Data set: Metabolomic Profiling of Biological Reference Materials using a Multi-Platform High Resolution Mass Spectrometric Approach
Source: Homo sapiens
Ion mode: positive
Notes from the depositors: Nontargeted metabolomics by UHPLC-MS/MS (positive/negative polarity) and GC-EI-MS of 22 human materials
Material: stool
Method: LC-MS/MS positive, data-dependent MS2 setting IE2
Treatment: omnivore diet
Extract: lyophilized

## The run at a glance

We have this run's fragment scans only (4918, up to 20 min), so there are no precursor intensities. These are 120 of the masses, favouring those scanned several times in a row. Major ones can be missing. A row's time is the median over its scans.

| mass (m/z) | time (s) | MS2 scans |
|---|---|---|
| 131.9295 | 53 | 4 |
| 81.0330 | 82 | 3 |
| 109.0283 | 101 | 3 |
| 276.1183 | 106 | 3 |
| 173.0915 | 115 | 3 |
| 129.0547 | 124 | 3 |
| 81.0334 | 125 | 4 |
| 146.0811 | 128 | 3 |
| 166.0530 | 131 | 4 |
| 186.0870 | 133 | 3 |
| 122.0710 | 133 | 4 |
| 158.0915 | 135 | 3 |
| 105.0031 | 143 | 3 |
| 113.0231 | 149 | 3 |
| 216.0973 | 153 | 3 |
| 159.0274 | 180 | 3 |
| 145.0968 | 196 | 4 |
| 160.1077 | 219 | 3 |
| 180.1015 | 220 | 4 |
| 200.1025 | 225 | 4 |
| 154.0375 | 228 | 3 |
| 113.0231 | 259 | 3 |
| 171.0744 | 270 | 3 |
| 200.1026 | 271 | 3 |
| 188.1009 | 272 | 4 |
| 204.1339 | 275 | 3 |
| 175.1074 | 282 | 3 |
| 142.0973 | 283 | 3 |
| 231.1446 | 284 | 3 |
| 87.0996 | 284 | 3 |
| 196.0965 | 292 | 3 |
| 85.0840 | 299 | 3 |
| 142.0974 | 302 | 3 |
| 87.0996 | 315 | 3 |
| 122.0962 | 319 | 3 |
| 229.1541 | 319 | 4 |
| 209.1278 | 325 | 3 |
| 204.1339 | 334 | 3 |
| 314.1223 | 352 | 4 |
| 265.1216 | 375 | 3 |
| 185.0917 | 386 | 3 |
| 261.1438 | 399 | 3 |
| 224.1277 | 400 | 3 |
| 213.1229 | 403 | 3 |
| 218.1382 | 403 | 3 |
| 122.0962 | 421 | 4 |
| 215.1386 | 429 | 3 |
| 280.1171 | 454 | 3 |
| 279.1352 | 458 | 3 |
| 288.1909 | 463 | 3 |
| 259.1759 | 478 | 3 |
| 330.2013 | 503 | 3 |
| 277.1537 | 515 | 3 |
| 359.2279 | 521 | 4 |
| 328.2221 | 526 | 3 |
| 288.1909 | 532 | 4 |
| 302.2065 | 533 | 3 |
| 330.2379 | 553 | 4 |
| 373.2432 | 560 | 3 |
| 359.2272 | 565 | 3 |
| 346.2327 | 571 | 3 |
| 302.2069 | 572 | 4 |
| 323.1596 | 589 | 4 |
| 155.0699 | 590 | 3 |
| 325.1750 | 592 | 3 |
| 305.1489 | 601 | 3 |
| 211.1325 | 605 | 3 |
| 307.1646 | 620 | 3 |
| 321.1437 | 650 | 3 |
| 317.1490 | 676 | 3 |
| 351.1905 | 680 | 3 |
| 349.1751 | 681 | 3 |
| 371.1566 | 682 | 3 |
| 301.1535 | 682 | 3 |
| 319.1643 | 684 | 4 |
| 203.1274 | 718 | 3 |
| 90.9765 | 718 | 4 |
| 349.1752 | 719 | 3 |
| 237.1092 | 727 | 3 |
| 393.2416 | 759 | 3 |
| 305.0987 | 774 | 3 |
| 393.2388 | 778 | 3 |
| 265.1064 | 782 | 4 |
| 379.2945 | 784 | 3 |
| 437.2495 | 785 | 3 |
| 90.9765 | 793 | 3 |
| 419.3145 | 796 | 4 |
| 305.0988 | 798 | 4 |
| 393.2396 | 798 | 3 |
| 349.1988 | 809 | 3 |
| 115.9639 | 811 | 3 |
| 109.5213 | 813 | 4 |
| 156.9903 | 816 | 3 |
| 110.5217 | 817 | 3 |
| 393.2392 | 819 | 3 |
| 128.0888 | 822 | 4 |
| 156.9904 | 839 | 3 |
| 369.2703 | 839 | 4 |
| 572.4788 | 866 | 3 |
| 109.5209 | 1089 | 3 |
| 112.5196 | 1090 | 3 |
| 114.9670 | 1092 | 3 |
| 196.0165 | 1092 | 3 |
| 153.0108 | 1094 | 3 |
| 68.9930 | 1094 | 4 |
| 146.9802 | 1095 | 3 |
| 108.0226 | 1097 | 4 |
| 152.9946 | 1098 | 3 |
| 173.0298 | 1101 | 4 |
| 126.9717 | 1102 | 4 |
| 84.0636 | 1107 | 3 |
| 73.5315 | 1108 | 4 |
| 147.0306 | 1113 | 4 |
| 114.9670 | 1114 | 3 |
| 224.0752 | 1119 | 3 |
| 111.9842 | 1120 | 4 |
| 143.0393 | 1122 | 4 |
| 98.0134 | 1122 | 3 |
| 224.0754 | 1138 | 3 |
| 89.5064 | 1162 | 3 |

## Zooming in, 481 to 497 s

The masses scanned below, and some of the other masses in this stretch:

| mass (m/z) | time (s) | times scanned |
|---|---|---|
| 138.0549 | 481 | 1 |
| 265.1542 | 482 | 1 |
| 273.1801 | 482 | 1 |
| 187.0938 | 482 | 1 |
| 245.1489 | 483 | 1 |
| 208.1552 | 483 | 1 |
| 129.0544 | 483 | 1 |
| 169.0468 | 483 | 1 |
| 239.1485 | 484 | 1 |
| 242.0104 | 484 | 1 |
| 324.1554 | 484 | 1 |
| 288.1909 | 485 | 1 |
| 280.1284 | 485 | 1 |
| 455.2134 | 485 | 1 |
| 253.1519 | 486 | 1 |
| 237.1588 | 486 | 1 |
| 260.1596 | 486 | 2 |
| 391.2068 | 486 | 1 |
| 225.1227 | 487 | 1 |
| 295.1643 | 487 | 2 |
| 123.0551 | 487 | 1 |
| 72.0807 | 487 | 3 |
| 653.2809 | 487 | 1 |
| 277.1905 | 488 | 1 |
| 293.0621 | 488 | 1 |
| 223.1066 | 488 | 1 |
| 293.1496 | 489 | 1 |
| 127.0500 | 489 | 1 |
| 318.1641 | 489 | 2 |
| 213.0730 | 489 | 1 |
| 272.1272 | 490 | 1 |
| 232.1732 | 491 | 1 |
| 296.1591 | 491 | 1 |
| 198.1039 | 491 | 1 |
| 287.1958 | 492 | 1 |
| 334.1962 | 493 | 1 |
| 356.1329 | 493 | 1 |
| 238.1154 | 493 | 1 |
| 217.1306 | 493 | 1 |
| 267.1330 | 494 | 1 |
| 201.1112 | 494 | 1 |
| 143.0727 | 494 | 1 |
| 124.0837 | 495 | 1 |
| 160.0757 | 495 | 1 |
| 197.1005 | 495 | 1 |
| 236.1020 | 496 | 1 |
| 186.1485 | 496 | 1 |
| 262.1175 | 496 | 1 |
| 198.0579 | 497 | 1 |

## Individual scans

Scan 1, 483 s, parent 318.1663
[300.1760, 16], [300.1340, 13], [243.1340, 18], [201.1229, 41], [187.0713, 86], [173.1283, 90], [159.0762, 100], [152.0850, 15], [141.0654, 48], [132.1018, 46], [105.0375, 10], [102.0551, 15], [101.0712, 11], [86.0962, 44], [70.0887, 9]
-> C13H24N3O6+; most likely C13H23N3O6 as [M+H]+. No structure assigned.
Peaks: 86.0962 C5H12N+; 101.0712 C4H9N2O+; 102.0551 C4H8NO2+; 132.1018 C6H14NO2+ (loss of C7H10N2O4); 141.0654 C6H9N2O2+ (loss of C7H15NO4); 159.0762 C6H11N2O3+ (loss of C7H13NO3); 173.1283 C8H17N2O2+ (loss of C5H7NO4); 187.0713 C7H11N2O4+ (loss of C6H13NO2); 201.1229 C9H17N2O3+ (loss of C4H7NO3); 243.1340 C11H19N2O4+ (loss of C2H5NO2)

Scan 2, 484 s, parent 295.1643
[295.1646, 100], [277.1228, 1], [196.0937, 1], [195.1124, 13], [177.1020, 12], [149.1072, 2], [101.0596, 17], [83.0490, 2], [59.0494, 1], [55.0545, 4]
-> Composition C15H23N2O4+; not identified further.
Peaks: 55.0545 C4H7+; 59.0494 C3H7O+; 83.0490 C5H7O+; 101.0596 C5H9O2+ (loss of C10H14N2O2); 149.1072 C9H13N2+ (loss of C6H10O4); 177.1020 C10H13N2O+ (loss of C5H10O3); 195.1124 C10H15N2O2+ (loss of C5H8O2); 295.1646 C15H23N2O4+ precursor

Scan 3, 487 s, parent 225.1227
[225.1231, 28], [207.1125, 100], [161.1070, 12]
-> C11H17N2O3+; most likely C11H16N2O3 as [M+H]+. No structure assigned.
Peaks: 161.1070 C10H13N2+ (loss of CH2O2 + H2O); 207.1125 C11H15N2O2+ (loss of H2O); 225.1231 C11H17N2O3+ precursor

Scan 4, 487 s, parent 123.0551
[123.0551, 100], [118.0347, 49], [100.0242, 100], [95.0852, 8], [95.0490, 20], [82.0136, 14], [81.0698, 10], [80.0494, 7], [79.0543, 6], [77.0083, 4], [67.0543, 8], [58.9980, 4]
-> Tentative composition C6H7N2O+.

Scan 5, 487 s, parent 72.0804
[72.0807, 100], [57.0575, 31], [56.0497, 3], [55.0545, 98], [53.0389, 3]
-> Composition C4H10N+; not identified further.
Peaks: 55.0545 C4H7+ (loss of NH3); 72.0807 C4H10N+ precursor

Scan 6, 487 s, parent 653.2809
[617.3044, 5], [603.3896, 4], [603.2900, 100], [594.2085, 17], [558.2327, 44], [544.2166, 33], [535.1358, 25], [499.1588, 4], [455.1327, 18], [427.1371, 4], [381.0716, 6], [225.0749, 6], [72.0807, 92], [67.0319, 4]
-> Mass differences fit C3H9N to 594.2085. Low-mass fragments fit 72.0807 C4H10N+. No confident formula. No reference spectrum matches.

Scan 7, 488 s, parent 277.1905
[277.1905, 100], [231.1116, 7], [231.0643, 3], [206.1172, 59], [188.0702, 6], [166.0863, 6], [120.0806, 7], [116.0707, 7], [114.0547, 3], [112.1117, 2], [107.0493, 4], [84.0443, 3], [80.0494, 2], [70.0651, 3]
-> C16H25N2O2+; most likely C16H24N2O2 as [M+H]+. No structure assigned.
Peaks: 70.0651 C4H8N+; 84.0443 C4H6NO+ (loss of C12H19NO); 107.0493 C7H7O+ (loss of C9H18N2O); 114.0547 C5H8NO2+ (loss of C11H17N); 116.0707 C5H10NO2+ (loss of C11H15N); 120.0806 C8H10N+ (loss of C8H15NO2); 166.0863 C9H12NO2+ (loss of C7H13N); 206.1172 C12H16NO2+ (loss of C4H9N); 277.1905 C16H25N2O2+ precursor
Structure candidates for C16H24N2O2 [M+H]+, most likely first: O=C(CCc1ccc(O)cc1)NCCCN1CCCC1 (in silico), p=18%; not listed, p=82%

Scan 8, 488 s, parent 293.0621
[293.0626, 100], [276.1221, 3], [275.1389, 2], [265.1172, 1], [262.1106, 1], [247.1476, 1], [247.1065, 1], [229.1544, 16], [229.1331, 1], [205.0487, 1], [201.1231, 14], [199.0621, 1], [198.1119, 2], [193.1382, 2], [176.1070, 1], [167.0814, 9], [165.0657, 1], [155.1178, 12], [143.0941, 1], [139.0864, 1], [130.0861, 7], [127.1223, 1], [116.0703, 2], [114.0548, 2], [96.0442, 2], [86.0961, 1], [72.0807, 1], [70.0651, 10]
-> Low-mass fragments fit 86.0961 C5H12N+, 72.0807 C4H10N+, 70.0651 C4H8N+. No confident formula. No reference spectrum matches.

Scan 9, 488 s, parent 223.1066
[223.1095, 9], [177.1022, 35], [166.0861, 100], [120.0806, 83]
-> Level 2: Glycyl-L-phenylalanine | C11H14N2O3 | [M+H]+ | NCC(=O)NC(Cc1ccccc1)C(=O)O Regioisomers cannot be ruled out by MS2. Class: Organic acids and derivatives / Carboxylic acids and derivatives.
Peaks: 120.0806 C8H10N+ phenylalanine immonium; 166.0861 C9H12NO2+ (loss of C2H3NO); 177.1022 C10H13N2O+ (loss of CH2O2); 223.1095 C11H15N2O3+ precursor

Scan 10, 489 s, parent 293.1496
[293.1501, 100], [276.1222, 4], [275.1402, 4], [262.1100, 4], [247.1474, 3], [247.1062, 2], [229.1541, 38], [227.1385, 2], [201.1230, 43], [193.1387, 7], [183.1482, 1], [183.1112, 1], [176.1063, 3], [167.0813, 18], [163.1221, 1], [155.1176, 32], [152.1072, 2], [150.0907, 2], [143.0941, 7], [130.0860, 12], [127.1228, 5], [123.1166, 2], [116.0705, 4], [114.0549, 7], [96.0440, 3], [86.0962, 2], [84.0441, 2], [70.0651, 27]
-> Tentative composition C15H21N2O4+. A better scan would help confirm this.
Peaks: 70.0651 C4H8N+; 84.0441 C4H6NO+; 96.0440 C5H6NO+ (loss of C10H15NO3); 114.0549 C5H8NO2+ (loss of C10H13NO2); 116.0705 C5H10NO2+ (loss of C10H11NO2); 127.1228 C7H15N2+ (loss of C8H6O4); 130.0860 C6H12NO2+ (loss of C9H9NO2); 150.0907 C9H12NO+ (loss of C6H9NO3); 152.1072 C9H14NO+ (loss of C6H7NO3); 155.1176 C8H15N2O+ (loss of C7H6O3); 167.0813 C8H11N2O2+ (loss of C7H10O2); 176.1063 C11H14NO+ (loss of C4H7NO3); 201.1230 C9H17N2O3+ (loss of C6H4O); 276.1222 C15H18NO4+ (loss of NH3); 293.1501 C15H21N2O4+ precursor

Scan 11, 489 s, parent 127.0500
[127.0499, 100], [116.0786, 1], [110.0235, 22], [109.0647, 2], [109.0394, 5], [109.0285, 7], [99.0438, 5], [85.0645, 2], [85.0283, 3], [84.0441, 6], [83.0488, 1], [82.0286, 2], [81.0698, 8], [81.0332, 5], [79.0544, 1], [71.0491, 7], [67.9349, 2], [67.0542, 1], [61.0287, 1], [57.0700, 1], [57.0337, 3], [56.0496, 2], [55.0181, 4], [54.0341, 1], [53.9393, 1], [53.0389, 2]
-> [M+H]+ of C5H6N2O2, probably Thymine, Cc1cnc(O)nc1O. Class: Diazines.
Peaks: 53.0389 C4H5+ (loss of CH2N2O2); 54.0341 C3H4N+ (loss of C2H3NO2); 55.0181 C3H3O+ (loss of C2H4N2O); 56.0496 C3H6N+ (loss of C2HNO2); 57.0337 C3H5O+ (loss of C2H2N2O); 61.0287 C2H5O2+ (loss of C3H2N2); 71.0491 C4H7O+ (loss of CN2O); 82.0286 C4H4NO+ (loss of CH3NO); 84.0441 C4H6NO+ (loss of HNCO); 85.0283 C4H5O2+ (loss of CH2N2); 109.0394 C5H5N2O+ (loss of H2O); 110.0235 C5H4NO2+ (loss of NH3); 127.0499 C5H7N2O2+ precursor
Structure candidates for C5H6N2O2 [M+H]+, most likely first: Thymine, Cc1cnc(O)nc1O, p=87%; not listed, p=13%

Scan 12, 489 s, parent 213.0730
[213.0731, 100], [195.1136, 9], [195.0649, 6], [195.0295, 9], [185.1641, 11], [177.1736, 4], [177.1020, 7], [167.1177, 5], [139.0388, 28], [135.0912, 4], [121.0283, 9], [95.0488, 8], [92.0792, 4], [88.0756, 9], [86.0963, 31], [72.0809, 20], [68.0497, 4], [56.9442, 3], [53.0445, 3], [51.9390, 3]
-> Low-mass fragments fit 139.0388 C7H7O3+, 68.0497 C4H6N+. No confident formula. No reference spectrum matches.

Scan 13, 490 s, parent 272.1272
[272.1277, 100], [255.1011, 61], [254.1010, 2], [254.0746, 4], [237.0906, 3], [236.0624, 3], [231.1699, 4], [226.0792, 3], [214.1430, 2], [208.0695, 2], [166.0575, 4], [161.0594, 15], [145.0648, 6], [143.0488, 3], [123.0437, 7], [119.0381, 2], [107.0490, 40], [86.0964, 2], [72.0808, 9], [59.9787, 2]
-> [M+H]+ of Higenamine (C16H17NO3); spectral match. Oc1ccc(CC2NCCc3cc(O)c(O)cc32)cc1. Compound class: Isoquinolines and derivatives.
Peaks: 107.0490 C7H7O+ hydroxybenzyl; 123.0437 C7H7O2+ (loss of C9H11NO); 143.0488 C10H7O+ (loss of C6H11NO2); 145.0648 C10H9O+ (loss of C6H9NO2); 161.0594 C10H9O2+ (loss of C6H9NO); 237.0906 C16H13O2+ (loss of H2O + NH3); 255.1011 C16H15O3+ (loss of NH3); 272.1277 C16H18NO3+ precursor

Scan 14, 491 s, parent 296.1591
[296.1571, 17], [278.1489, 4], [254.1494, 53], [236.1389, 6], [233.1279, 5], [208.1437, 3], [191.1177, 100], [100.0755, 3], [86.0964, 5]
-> Tentative composition C14H22N3O4+.
Peaks: 86.0964 C5H12N+; 191.1177 C11H15N2O+ (loss of C3H7NO3); 233.1279 C13H17N2O2+ (loss of CH5NO2); 236.1389 C12H18N3O2+ (loss of C2H4O2); 254.1494 C12H20N3O3+ (loss of C2H2O); 296.1571 C14H22N3O4+ precursor

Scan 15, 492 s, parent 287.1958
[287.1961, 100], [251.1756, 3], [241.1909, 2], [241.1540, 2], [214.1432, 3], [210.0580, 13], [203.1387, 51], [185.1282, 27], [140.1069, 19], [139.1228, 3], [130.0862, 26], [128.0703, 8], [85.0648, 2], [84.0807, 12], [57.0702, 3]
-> C14H27N2O4+; most likely C14H26N2O4 as [M+H]+. No structure assigned. Class: Carboxylic acids and derivatives.
Peaks: 57.0702 C4H9+; 84.0807 C5H10N+; 85.0648 C5H9O+; 128.0703 C6H10NO2+ (loss of C8H17NO2); 130.0862 C6H12NO2+ (loss of C8H15NO2); 139.1228 C8H15N2+ (loss of C6H12O4); 140.1069 C8H14NO+ (loss of C6H13NO3); 185.1282 C9H17N2O2+ (loss of C5H10O2); 203.1387 C9H19N2O3+ (loss of C5H8O); 214.1432 C11H20NO3+ (loss of C3H7NO); 251.1756 C14H23N2O2+ (loss of 2 H2O); 287.1961 C14H27N2O4+ precursor

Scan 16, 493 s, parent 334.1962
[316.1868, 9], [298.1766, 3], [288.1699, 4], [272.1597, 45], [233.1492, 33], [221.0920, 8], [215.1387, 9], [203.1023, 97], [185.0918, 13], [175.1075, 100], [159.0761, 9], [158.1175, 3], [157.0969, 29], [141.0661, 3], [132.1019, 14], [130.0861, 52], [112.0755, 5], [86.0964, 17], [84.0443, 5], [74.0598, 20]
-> Tentatively Thr-Thr-Leu, CC(C)CC(NC(=O)C(NC(=O)C(N)C(C)O)C(C)O)C(=O)O or a related isomer (C14H27N3O6, [M+H]+).
Peaks: 74.0598 C3H8NO+; 84.0443 C4H6NO+; 86.0964 C5H12N+; 112.0755 C6H10NO+; 130.0861 C6H12NO2+; 132.1019 C6H14NO2+; 157.0969 C7H13N2O2+ (loss of C7H15NO4); 159.0761 C6H11N2O3+ (loss of C8H17NO3); 175.1075 C7H15N2O3+ (loss of C7H13NO3); 185.0918 C8H13N2O3+ (loss of C6H15NO3); 203.1023 C8H15N2O4+ (loss of C6H13NO2); 215.1387 C10H19N2O3+ (loss of C4H9NO3); 221.0920 C11H13N2O3+; 233.1492 C10H21N2O4+ (loss of C4H7NO2); 272.1597 C12H22N3O4+ (loss of C2H6O2); 316.1868 C14H26N3O5+ (loss of H2O)
Structure candidates for C14H27N3O6 [M+H]+, most likely first: Thr-Thr-Leu, CC(C)CC(NC(=O)C(NC(=O)C(N)C(C)O)C(C)O)C(=O)O, p=15%; Thr-Thr-Ile, CCC(C)C(NC(=O)C(NC(=O)C(N)C(C)O)C(C)O)C(=O)O, p=11%; not listed, p=74%

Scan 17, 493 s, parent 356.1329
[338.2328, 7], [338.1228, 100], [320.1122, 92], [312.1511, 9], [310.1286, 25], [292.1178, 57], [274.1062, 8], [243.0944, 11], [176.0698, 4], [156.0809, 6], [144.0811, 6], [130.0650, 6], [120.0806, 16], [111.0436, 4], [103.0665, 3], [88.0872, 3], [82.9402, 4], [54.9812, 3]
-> C16H22NO8+; most likely C16H21NO8 as [M+H]+. No structure assigned. Class: Carboxylic acids and derivatives.
Peaks: 111.0436 C6H7O2+; 120.0806 C8H10N+; 130.0650 C9H8N+; 144.0811 C10H10N+; 156.0809 C11H10N+; 176.0698 C10H10NO2+ (loss of C6H12O6); 274.1062 C15H16NO4+; 292.1178 C15H18NO5+ (loss of CH2O2 + H2O); 310.1286 C15H20NO6+ (loss of CH2O2); 320.1122 C16H18NO6+ (loss of 2 H2O); 338.1228 C16H20NO7+ (loss of H2O)
Structure candidates for C16H21NO8 [M+H]+, most likely first: COC1C(C(=O)NC(Cc2ccccc2)C(=O)O)OC(O)C(O)C1O (in silico), p=10%; COC1C(O)OC(C(=O)NC(Cc2ccccc2)C(=O)O)C(O)C1O (in silico), p=3%; not listed, p=87%

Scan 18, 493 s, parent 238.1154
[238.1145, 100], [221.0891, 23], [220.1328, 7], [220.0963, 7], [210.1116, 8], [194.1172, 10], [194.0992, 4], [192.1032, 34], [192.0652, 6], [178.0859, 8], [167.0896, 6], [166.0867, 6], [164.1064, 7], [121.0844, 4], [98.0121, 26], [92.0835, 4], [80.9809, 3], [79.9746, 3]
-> Mass differences fit NH3 to 221.0891. No confident formula. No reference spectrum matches.

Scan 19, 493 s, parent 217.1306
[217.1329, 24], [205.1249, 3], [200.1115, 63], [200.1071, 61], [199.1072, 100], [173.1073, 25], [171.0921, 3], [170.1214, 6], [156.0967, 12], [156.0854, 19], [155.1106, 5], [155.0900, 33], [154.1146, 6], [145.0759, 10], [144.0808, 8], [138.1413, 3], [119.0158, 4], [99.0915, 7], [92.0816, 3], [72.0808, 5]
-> Tentative composition C11H18N2NaO+. This ion alone may not settle the call. Much of the strong signal is not assigned to this ion.

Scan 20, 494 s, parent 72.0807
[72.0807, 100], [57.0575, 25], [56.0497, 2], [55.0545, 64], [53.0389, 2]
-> Composition C4H10N+; not identified further. Possibly formed in the source.
Peaks: 55.0545 C4H7+ (loss of NH3); 72.0807 C4H10N+ precursor

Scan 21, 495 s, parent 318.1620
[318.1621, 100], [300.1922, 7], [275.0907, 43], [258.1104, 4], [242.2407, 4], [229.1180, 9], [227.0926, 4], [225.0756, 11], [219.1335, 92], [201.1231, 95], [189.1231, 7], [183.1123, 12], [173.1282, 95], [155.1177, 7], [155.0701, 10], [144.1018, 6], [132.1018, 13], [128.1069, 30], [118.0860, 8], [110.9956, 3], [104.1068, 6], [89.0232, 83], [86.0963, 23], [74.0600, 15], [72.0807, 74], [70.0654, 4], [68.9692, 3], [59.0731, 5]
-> Low-mass fragments fit 173.1282 C8H17N2O2+, 155.1177 C8H15N2O+, 144.1018 C7H14NO2+, 132.1018 C6H14NO2+, 128.1069 C7H14NO+, 118.0860 C5H12NO2+, 104.1068 C5H14NO+, 89.0232 C3H5O3+, 86.0963 C5H12N+, 74.0600 C3H8NO+, 72.0807 C4H10N+. No confident formula. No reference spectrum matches.

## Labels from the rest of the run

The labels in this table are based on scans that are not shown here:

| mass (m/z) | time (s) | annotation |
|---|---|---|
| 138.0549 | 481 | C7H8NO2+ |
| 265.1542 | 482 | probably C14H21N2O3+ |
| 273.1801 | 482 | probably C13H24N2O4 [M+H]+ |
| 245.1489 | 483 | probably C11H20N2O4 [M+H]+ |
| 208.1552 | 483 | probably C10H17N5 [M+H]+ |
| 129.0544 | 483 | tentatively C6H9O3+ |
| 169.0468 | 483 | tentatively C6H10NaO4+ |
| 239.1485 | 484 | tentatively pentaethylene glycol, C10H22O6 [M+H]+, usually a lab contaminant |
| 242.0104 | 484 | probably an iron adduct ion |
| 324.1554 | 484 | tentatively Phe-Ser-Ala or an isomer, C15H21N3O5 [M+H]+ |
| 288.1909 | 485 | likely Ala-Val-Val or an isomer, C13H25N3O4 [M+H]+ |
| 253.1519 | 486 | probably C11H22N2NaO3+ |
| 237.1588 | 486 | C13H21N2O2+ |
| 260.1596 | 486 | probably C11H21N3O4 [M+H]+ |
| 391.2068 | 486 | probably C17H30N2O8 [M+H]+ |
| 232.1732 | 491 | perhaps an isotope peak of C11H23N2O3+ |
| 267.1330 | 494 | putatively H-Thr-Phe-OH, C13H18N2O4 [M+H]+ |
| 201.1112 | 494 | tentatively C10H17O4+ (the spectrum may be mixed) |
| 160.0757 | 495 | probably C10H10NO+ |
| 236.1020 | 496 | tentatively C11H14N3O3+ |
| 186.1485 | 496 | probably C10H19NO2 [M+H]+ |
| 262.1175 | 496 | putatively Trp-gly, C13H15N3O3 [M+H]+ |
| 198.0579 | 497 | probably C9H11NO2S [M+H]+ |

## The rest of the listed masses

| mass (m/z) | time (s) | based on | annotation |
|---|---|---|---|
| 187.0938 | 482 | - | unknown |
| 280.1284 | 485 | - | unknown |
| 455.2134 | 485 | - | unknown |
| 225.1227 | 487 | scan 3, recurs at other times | probably C11H16N2O3 [M+H]+ (perhaps background, or a peak's tail) |
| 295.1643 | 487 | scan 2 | C15H23N2O4+ |
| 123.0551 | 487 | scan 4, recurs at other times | tentatively C6H7N2O+ (perhaps background, or a peak's tail) |
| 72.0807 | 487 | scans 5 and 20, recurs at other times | C4H10N+ (perhaps background, or a peak's tail) |
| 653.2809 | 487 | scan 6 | unknown |
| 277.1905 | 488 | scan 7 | probably C16H24N2O2 [M+H]+ |
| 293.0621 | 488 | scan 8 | unknown |
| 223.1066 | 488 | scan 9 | putatively Glycyl-L-phenylalanine, C11H14N2O3 [M+H]+ |
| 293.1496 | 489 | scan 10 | tentatively C15H21N2O4+ |
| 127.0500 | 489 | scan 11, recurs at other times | likely Thymine, C5H6N2O2 [M+H]+ (perhaps background, or a peak's tail) |
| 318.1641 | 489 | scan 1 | probably C13H23N3O6 [M+H]+ |
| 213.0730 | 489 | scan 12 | unknown |
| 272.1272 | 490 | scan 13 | putatively Higenamine, C16H17NO3 [M+H]+ |
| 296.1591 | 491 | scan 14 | tentatively C14H22N3O4+ |
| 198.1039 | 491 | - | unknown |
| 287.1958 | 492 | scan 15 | probably C14H26N2O4 [M+H]+ |
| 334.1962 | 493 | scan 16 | tentatively Thr-Thr-Leu or an isomer, C14H27N3O6 [M+H]+ |
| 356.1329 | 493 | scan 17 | probably C16H21NO8 [M+H]+ |
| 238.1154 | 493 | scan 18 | unknown |
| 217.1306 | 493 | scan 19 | tentatively C11H18N2NaO+ (the spectrum may be mixed) |
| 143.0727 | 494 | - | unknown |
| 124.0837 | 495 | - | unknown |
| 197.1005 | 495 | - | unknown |